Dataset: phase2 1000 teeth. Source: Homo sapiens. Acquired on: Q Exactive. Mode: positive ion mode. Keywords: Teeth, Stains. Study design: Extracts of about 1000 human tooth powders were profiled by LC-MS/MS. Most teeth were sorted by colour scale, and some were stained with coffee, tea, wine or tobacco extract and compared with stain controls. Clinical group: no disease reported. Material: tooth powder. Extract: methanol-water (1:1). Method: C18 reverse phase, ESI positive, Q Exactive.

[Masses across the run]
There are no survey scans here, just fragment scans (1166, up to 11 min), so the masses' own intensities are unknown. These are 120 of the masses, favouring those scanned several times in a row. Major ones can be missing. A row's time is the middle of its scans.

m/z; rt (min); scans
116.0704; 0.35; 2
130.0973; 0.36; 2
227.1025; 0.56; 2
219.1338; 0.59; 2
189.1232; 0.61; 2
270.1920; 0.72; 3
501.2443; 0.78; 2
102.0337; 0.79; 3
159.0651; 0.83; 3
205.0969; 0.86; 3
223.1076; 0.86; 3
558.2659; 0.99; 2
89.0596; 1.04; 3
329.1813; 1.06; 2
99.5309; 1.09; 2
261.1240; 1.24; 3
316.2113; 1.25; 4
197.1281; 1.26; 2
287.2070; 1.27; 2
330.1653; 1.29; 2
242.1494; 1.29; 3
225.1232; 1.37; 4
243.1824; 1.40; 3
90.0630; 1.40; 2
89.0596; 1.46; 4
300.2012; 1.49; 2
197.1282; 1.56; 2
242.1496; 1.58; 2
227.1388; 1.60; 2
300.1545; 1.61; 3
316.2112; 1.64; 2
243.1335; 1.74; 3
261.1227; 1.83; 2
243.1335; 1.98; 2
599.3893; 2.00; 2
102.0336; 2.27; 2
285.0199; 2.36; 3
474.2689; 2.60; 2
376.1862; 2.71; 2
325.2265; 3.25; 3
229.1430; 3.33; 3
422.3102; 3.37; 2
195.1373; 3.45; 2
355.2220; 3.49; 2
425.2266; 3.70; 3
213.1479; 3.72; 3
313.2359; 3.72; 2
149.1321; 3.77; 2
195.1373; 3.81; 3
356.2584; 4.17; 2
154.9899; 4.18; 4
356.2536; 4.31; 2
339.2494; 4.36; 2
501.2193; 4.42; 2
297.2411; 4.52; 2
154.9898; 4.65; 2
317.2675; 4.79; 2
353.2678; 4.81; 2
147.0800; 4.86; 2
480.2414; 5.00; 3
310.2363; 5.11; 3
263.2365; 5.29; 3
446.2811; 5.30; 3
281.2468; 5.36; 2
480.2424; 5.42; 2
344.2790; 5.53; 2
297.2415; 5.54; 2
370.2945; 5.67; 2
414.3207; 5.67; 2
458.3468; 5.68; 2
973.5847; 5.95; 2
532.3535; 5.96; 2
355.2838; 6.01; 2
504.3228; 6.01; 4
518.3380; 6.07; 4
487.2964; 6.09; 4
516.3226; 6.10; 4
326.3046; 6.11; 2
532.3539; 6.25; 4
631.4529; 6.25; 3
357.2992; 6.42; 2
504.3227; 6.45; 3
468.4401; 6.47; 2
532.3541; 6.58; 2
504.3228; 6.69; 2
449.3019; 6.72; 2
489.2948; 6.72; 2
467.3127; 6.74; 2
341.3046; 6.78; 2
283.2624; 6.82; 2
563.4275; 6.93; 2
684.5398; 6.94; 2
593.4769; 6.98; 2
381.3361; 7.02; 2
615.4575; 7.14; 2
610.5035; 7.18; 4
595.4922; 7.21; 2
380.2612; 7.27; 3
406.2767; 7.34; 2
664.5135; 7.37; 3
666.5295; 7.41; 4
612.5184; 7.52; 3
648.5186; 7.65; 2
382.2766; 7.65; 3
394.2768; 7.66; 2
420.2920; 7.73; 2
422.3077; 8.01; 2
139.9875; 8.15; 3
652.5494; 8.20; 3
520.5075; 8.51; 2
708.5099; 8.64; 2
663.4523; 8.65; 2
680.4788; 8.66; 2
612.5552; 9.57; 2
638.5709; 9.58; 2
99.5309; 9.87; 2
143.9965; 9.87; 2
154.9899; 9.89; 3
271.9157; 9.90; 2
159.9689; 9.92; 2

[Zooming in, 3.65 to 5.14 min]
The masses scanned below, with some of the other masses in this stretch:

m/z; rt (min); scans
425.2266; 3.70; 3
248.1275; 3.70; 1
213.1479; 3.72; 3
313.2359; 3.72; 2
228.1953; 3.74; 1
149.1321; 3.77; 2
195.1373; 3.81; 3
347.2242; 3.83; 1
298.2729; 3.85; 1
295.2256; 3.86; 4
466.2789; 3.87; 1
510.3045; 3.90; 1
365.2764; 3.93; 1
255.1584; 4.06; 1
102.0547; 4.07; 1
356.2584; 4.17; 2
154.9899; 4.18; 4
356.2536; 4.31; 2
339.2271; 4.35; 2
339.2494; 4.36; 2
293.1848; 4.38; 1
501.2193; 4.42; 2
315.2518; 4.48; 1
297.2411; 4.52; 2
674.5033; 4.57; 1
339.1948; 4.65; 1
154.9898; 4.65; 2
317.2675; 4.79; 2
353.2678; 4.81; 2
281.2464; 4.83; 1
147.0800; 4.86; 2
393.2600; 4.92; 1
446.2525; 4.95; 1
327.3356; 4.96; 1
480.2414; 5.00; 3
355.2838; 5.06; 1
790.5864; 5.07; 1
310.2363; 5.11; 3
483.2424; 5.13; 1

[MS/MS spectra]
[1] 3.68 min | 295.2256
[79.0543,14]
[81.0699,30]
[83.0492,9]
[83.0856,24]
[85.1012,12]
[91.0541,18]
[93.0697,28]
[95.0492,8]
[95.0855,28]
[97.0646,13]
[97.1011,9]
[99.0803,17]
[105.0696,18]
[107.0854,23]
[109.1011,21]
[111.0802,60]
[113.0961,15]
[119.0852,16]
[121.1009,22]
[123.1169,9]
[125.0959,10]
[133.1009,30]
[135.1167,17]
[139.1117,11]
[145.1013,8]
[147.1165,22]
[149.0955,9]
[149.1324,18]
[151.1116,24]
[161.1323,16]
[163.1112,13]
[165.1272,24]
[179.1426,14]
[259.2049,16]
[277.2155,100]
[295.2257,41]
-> Composition C18H31O3+; not identified further.
Assigned peaks:
79.0543 = C6H7+
81.0699 = C6H9+
83.0492 = C5H7O+
83.0856 = C6H11+
85.1012 = C6H13+
91.0541 = C7H7+
93.0697 = C7H9+
95.0492 = C6H7O+
95.0855 = C7H11+
97.0646 = C6H9O+
97.1011 = C7H13+
99.0803 = C6H11O+
105.0696 = C8H9+
107.0854 = C8H11+
109.1011 = C8H13+
111.0802 = C7H11O+
113.0961 = C7H13O+
119.0852 = C9H11+
121.1009 = C9H13+
123.1169 = C9H15+
125.0959 = C8H13O+
133.1009 = C10H13+
135.1167 = C10H15+
139.1117 = C9H15O+
145.1013 = C11H13+
147.1165 = C11H15+
149.0955 = C10H13O+
149.1324 = C11H17+
151.1116 = C10H15O+
161.1323 = C12H17+
163.1112 = C11H15O+
165.1272 = C11H17O+
179.1426 = C12H19O+
259.2049 = C18H27O+ (2 H2O lost)
277.2155 = C18H29O2+ (H2O lost)
295.2257 = precursor

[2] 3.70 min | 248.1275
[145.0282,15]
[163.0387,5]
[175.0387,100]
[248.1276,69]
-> Composition C14H18NO3+; not identified further.
Assigned peaks:
145.0282 = C9H5O2+
163.0387 = C9H7O3+ (C5H11N lost)
175.0387 = C10H7O3+ (C4H11N lost)
248.1276 = precursor

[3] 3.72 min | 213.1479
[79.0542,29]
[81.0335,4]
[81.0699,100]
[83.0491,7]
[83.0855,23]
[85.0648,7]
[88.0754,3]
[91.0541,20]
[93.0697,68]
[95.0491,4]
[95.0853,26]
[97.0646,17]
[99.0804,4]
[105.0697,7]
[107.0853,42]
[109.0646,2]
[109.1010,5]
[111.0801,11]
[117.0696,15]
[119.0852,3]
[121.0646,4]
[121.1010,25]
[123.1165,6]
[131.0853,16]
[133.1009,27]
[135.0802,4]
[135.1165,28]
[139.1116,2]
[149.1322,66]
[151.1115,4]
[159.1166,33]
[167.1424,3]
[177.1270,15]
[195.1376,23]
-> Composition C12H21O3+; not identified further.
Assigned peaks:
79.0542 = C6H7+
81.0699 = C6H9+
83.0491 = C5H7O+
83.0855 = C6H11+
85.0648 = C5H9O+
91.0541 = C7H7+
93.0697 = C7H9+
95.0853 = C7H11+
97.0646 = C6H9O+
99.0804 = C6H11O+
105.0697 = C8H9+
107.0853 = C8H11+
109.1010 = C8H13+
111.0801 = C7H11O+
117.0696 = C9H9+
121.1010 = C9H13+ (C3H8O3 lost)
123.1165 = C9H15+ (C3H6O3 lost)
131.0853 = C10H11+
133.1009 = C10H13+
135.1165 = C10H15+ (C2H6O3 lost)
149.1322 = C11H17+ (CH2O2 + H2O lost)
159.1166 = C12H15+ (3 H2O lost)
177.1270 = C12H17O+ (2 H2O lost)
195.1376 = C12H19O2+ (H2O lost)

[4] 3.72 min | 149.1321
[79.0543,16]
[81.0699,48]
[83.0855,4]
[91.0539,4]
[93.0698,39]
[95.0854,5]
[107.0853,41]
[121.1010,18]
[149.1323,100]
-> Composition C11H17+; not identified further.
Assigned peaks:
79.0543 = C6H7+ (C5H10 lost)
81.0699 = C6H9+ (C5H8 lost)
83.0855 = C6H11+ (C5H6 lost)
91.0539 = C7H7+ (C4H10 lost)
93.0698 = C7H9+ (C4H8 lost)
95.0854 = C7H11+ (C4H6 lost)
107.0853 = C8H11+ (C3H6 lost)
121.1010 = C9H13+ (C2H4 lost)
149.1323 = precursor

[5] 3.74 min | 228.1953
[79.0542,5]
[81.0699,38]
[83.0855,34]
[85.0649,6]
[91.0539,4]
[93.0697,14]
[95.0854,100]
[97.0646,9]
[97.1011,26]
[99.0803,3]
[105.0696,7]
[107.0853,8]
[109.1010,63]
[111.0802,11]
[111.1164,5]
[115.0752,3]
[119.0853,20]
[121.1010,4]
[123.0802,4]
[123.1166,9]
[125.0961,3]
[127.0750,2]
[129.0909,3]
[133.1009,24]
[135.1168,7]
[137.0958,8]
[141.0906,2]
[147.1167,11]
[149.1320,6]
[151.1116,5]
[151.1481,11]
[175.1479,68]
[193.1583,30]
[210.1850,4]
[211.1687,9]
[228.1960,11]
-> Composition C13H26NO2+; not identified further.
Assigned peaks:
79.0542 = C6H7+
81.0699 = C6H9+
83.0855 = C6H11+
85.0649 = C5H9O+
91.0539 = C7H7+
93.0697 = C7H9+
95.0854 = C7H11+
97.0646 = C6H9O+
97.1011 = C7H13+
105.0696 = C8H9+
107.0853 = C8H11+
109.1010 = C8H13+
111.0802 = C7H11O+
111.1164 = C8H15+
119.0853 = C9H11+
121.1010 = C9H13+
123.0802 = C8H11O+
123.1166 = C9H15+
133.1009 = C10H13+
135.1168 = C10H15+
147.1167 = C11H15+
149.1320 = C11H17+
151.1116 = C10H15O+
151.1481 = C11H19+ (C2H7NO2 lost)
175.1479 = C13H19+ (2 H2O + NH3 lost)
193.1583 = C13H21O+ (H2O + NH3 lost)
211.1687 = C13H23O2+ (NH3 lost)
228.1960 = precursor

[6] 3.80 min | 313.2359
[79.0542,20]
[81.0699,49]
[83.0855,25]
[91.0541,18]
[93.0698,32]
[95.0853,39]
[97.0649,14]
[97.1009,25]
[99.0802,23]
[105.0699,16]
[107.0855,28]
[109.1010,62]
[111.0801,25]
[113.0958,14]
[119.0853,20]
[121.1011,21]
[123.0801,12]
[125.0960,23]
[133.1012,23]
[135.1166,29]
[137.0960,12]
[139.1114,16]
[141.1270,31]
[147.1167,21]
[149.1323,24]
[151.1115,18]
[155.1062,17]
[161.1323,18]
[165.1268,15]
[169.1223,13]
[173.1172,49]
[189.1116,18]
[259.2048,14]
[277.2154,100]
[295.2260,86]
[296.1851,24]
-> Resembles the [M+H-H2O]+ spectrum of FA 18:2;O3 (m/z 311.2217); the precursor differs by +H2. That gives C18H33O4+. Treat the relationship as a lead only.
Assigned peaks:
79.0542 = C6H7+
81.0699 = C6H9+
83.0855 = C6H11+
91.0541 = C7H7+
93.0698 = C7H9+
95.0853 = C7H11+
97.0649 = C6H9O+
97.1009 = C7H13+
99.0802 = C6H11O+
105.0699 = C8H9+
107.0855 = C8H11+
109.1010 = C8H13+
111.0801 = C7H11O+
113.0958 = C7H13O+
119.0853 = C9H11+
121.1011 = C9H13+
123.0801 = C8H11O+
125.0960 = C8H13O+
133.1012 = C10H13+
135.1166 = C10H15+
137.0960 = C9H13O+
139.1114 = C9H15O+
147.1167 = C11H15+
149.1323 = C11H17+
151.1115 = C10H15O+
161.1323 = C12H17+
165.1268 = C11H17O+
259.2048 = C18H27O+ (3 H2O lost)
277.2154 = C18H29O2+ (2 H2O lost)
295.2260 = C18H31O3+ (H2O lost)

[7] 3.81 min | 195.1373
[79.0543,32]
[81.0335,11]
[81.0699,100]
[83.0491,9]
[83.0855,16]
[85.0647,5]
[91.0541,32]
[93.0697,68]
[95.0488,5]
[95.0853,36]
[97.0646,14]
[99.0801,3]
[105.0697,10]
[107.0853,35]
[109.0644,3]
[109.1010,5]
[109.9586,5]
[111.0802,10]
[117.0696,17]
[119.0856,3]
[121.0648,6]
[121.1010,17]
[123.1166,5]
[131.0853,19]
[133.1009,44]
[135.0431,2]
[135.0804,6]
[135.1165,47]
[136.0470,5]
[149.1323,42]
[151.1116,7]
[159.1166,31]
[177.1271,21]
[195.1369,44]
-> Composition C12H19O2+; not identified further.
Assigned peaks:
79.0543 = C6H7+
81.0335 = C5H5O+
81.0699 = C6H9+
83.0491 = C5H7O+
83.0855 = C6H11+
85.0647 = C5H9O+
91.0541 = C7H7+
93.0697 = C7H9+
95.0488 = C6H7O+
95.0853 = C7H11+
97.0646 = C6H9O+ (C6H10O lost)
105.0697 = C8H9+ (C4H10O2 lost)
107.0853 = C8H11+ (C4H8O2 lost)
109.1010 = C8H13+ (C4H6O2 lost)
111.0802 = C7H11O+ (C5H8O lost)
117.0696 = C9H9+
121.0648 = C8H9O+ (C4H10O lost)
121.1010 = C9H13+ (C3H6O2 lost)
123.1166 = C9H15+ (C3H4O2 lost)
131.0853 = C10H11+
133.1009 = C10H13+ (C2H6O2 lost)
135.0804 = C9H11O+ (C3H8O lost)
135.1165 = C10H15+ (C2H4O2 lost)
149.1323 = C11H17+ (CH2O2 lost)
151.1116 = C10H15O+ (C2H4O lost)
159.1166 = C12H15+ (2 H2O lost)
177.1271 = C12H17O+ (H2O lost)
195.1369 = precursor

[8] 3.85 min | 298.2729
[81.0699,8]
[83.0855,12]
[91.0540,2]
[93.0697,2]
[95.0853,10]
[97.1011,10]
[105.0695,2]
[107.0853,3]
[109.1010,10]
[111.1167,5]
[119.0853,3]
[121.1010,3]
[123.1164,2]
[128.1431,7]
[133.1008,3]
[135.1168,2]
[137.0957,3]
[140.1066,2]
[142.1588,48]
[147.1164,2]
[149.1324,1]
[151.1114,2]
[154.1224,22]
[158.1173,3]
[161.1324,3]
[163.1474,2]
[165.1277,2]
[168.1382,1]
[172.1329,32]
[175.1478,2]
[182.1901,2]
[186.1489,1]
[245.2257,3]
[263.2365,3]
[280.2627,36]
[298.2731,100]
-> Composition C18H36NO2+; not identified further.
Assigned peaks:
81.0699 = C6H9+
83.0855 = C6H11+
93.0697 = C7H9+
95.0853 = C7H11+
97.1011 = C7H13+
107.0853 = C8H11+
109.1010 = C8H13+
111.1167 = C8H15+
119.0853 = C9H11+
121.1010 = C9H13+
123.1164 = C9H15+
128.1431 = C8H18N+
133.1008 = C10H13+
137.0957 = C9H13O+
140.1066 = C8H14NO+
142.1588 = C9H20N+
147.1164 = C11H15+
154.1224 = C9H16NO+
158.1173 = C8H16NO2+
161.1324 = C12H17+
172.1329 = C9H18NO2+
245.2257 = C18H29+ (2 H2O + NH3 lost)
263.2365 = C18H31O+ (H2O + NH3 lost)
280.2627 = C18H34NO+ (H2O lost)
298.2731 = precursor

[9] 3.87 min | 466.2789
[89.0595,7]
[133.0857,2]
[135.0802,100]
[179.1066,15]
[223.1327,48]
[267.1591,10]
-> C25H40NO7+; most likely C25H36O7 as [M+NH4]+. No structure assigned. Likely class: Benzene and substituted derivatives.
Candidates for C25H36O7 [M+NH4]+, with the chance of each:
CC(C)(c1ccc(OCCOCCO)cc1)c1ccc(OCCOCCOCCO)cc1 (in silico): 0.21
something else: 0.79
Assigned peaks:
135.0802 = C9H11O+
179.1066 = C11H15O2+
223.1327 = C13H19O3+
267.1591 = C15H23O4+

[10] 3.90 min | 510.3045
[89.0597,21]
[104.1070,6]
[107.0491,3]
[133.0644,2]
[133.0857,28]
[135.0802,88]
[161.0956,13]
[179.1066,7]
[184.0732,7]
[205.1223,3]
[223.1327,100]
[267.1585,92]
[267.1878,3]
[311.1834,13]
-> C27H44NO8+; most likely C27H40O8 as [M+NH4]+. No structure assigned.
Candidates for C27H40O8 [M+NH4]+, with the chance of each:
CC(C)(c1ccc(OCCOCCOCCO)cc1)c1ccc(OCCOCCOCCO)cc1: 0.25
CC(C)(c1ccc(OCCOCCO)cc1)c1ccc(OCCOCCOCCOCCO)cc1 (in silico): 0.08
CCC(c1ccc(OCCOCCOCCO)cc1)c1ccc(OCCOCCOCCO)cc1: 0.04
something else: 0.63
Assigned peaks:
135.0802 = C9H11O+
161.0956 = C11H13O+
179.1066 = C11H15O2+
223.1327 = C13H19O3+
267.1585 = C15H23O4+

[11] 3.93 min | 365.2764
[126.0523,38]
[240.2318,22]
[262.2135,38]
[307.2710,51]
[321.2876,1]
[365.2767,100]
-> [M+Na]+ of C19H38N2O3: Lauramidopropyl betaine, CCCCCCCCCCCC(=O)NCCC[N+](C)(C)CC(=O)[O-], or an isomer much like it.
Assigned peaks:
126.0523 = C4H9NNaO2+
240.2318 = C15H30NO+
262.2135 = C15H29NNaO+
307.2710 = C17H36N2NaO+ (C2H2O2 lost)
365.2767 = precursor

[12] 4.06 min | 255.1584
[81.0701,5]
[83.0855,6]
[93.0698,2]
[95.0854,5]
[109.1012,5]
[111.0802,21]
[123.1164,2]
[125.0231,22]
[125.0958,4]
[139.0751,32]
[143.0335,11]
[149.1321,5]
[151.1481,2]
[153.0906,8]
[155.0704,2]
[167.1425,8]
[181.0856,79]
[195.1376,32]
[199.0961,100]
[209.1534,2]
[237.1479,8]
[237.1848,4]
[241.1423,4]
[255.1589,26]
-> Composition C14H23O4+; not identified further.
Assigned peaks:
81.0701 = C6H9+
83.0855 = C6H11+
95.0854 = C7H11+
109.1012 = C8H13+
111.0802 = C7H11O+
125.0231 = C6H5O3+
125.0958 = C8H13O+
139.0751 = C8H11O2+
143.0335 = C6H7O4+
149.1321 = C11H17+
153.0906 = C9H13O2+
167.1425 = C11H19O+ (C3H4O3 lost)
181.0856 = C10H13O3+ (C4H10O lost)
195.1376 = C12H19O2+ (C2H4O2 lost)
199.0961 = C10H15O4+ (C4H8 lost)
237.1479 = C14H21O3+ (H2O lost)
241.1423 = C13H21O4+ (CH2 lost)
255.1589 = precursor

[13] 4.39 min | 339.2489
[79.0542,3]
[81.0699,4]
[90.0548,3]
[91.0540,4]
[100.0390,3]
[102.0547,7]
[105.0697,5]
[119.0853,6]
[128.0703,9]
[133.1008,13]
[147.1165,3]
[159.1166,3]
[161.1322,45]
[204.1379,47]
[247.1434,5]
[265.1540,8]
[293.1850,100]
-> Composition C18H36NaO4+; not identified further. Another ion of the same compound would help confirm this. Some main peaks are unassigned, so the spectrum may be mixed.

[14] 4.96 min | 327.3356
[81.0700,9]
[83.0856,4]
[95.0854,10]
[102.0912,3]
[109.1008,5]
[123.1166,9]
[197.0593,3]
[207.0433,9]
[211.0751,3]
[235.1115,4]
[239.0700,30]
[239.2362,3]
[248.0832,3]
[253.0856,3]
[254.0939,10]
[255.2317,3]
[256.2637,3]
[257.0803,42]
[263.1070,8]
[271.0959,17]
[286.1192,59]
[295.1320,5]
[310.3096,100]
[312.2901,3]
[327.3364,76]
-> C20H43N2O+; most likely C20H42N2O as [M+H]+. No structure assigned.

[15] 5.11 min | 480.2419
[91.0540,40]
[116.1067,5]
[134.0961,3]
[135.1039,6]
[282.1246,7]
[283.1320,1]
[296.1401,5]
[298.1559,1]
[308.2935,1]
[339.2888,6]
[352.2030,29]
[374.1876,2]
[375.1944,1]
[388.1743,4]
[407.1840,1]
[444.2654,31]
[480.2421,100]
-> Losses from the precursor: HCl to 444.2654. Fragments with one fitting formula: 134.0961 C9H12N+, 116.1067 C6H14NO+, 91.0540 C7H7+. Possible markers: 91.0540 (benzyl or tropylium).

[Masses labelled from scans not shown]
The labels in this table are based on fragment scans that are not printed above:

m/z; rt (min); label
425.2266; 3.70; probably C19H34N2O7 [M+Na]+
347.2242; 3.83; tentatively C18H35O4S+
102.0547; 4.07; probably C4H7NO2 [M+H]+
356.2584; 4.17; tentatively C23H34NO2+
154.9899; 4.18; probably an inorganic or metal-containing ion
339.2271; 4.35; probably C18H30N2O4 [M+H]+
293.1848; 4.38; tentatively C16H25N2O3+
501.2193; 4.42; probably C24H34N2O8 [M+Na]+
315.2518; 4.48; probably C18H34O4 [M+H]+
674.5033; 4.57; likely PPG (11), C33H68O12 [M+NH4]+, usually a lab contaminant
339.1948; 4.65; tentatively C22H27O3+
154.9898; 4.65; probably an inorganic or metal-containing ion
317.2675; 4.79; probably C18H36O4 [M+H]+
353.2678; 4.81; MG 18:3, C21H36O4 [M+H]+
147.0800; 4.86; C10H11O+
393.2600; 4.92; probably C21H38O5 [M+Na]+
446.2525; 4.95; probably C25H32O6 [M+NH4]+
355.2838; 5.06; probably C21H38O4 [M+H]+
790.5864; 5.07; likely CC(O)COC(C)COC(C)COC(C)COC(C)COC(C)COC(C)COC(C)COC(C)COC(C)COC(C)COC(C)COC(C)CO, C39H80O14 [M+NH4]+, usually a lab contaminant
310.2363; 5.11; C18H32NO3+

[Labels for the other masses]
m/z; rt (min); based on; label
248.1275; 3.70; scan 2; C14H18NO3+
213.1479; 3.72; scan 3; C12H21O3+
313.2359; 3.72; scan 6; C18H33O4+
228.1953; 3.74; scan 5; C13H26NO2+
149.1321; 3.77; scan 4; C11H17+
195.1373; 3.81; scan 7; C12H19O2+
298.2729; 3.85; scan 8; C18H36NO2+
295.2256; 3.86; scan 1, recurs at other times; C18H31O3+ (perhaps background, or a peak's tail)
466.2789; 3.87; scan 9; probably C25H36O7 [M+NH4]+
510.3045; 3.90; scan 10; probably C27H40O8 [M+NH4]+
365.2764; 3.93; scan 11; Lauramidopropyl betaine or an isomer, C19H38N2O3 [M+Na]+, usually a lab contaminant
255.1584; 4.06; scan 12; C14H23O4+
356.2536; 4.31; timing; probably [M+NH4]+ of the molecule that gives 339.2271 (C18H30N2O4)
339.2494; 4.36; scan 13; probably C18H36NaO4+ (the spectrum may be mixed)
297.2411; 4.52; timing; probably [M+H-H2O]+ of the molecule that gives 315.2518 (C18H34O4)
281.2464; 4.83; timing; probably [M+H-2H2O]+ of the molecule that gives 317.2675 (C18H36O4)
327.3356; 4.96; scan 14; probably C20H42N2O [M+H]+
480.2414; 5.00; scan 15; unassigned
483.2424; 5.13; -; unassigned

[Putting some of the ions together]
- At 4.35 min, 2 masses probably come from one molecule, C18H30N2O4: 339.2271 [M+H]+ and 356.2536 [M+NH4]+.
- At 4.48 min, 2 masses probably come from one molecule, C18H34O4: 315.2518 [M+H]+ and 297.2411 [M+H-H2O]+.
- At 4.79 min, 2 masses probably come from one molecule, C18H36O4: 317.2675 [M+H]+ and 281.2464 [M+H-2H2O]+.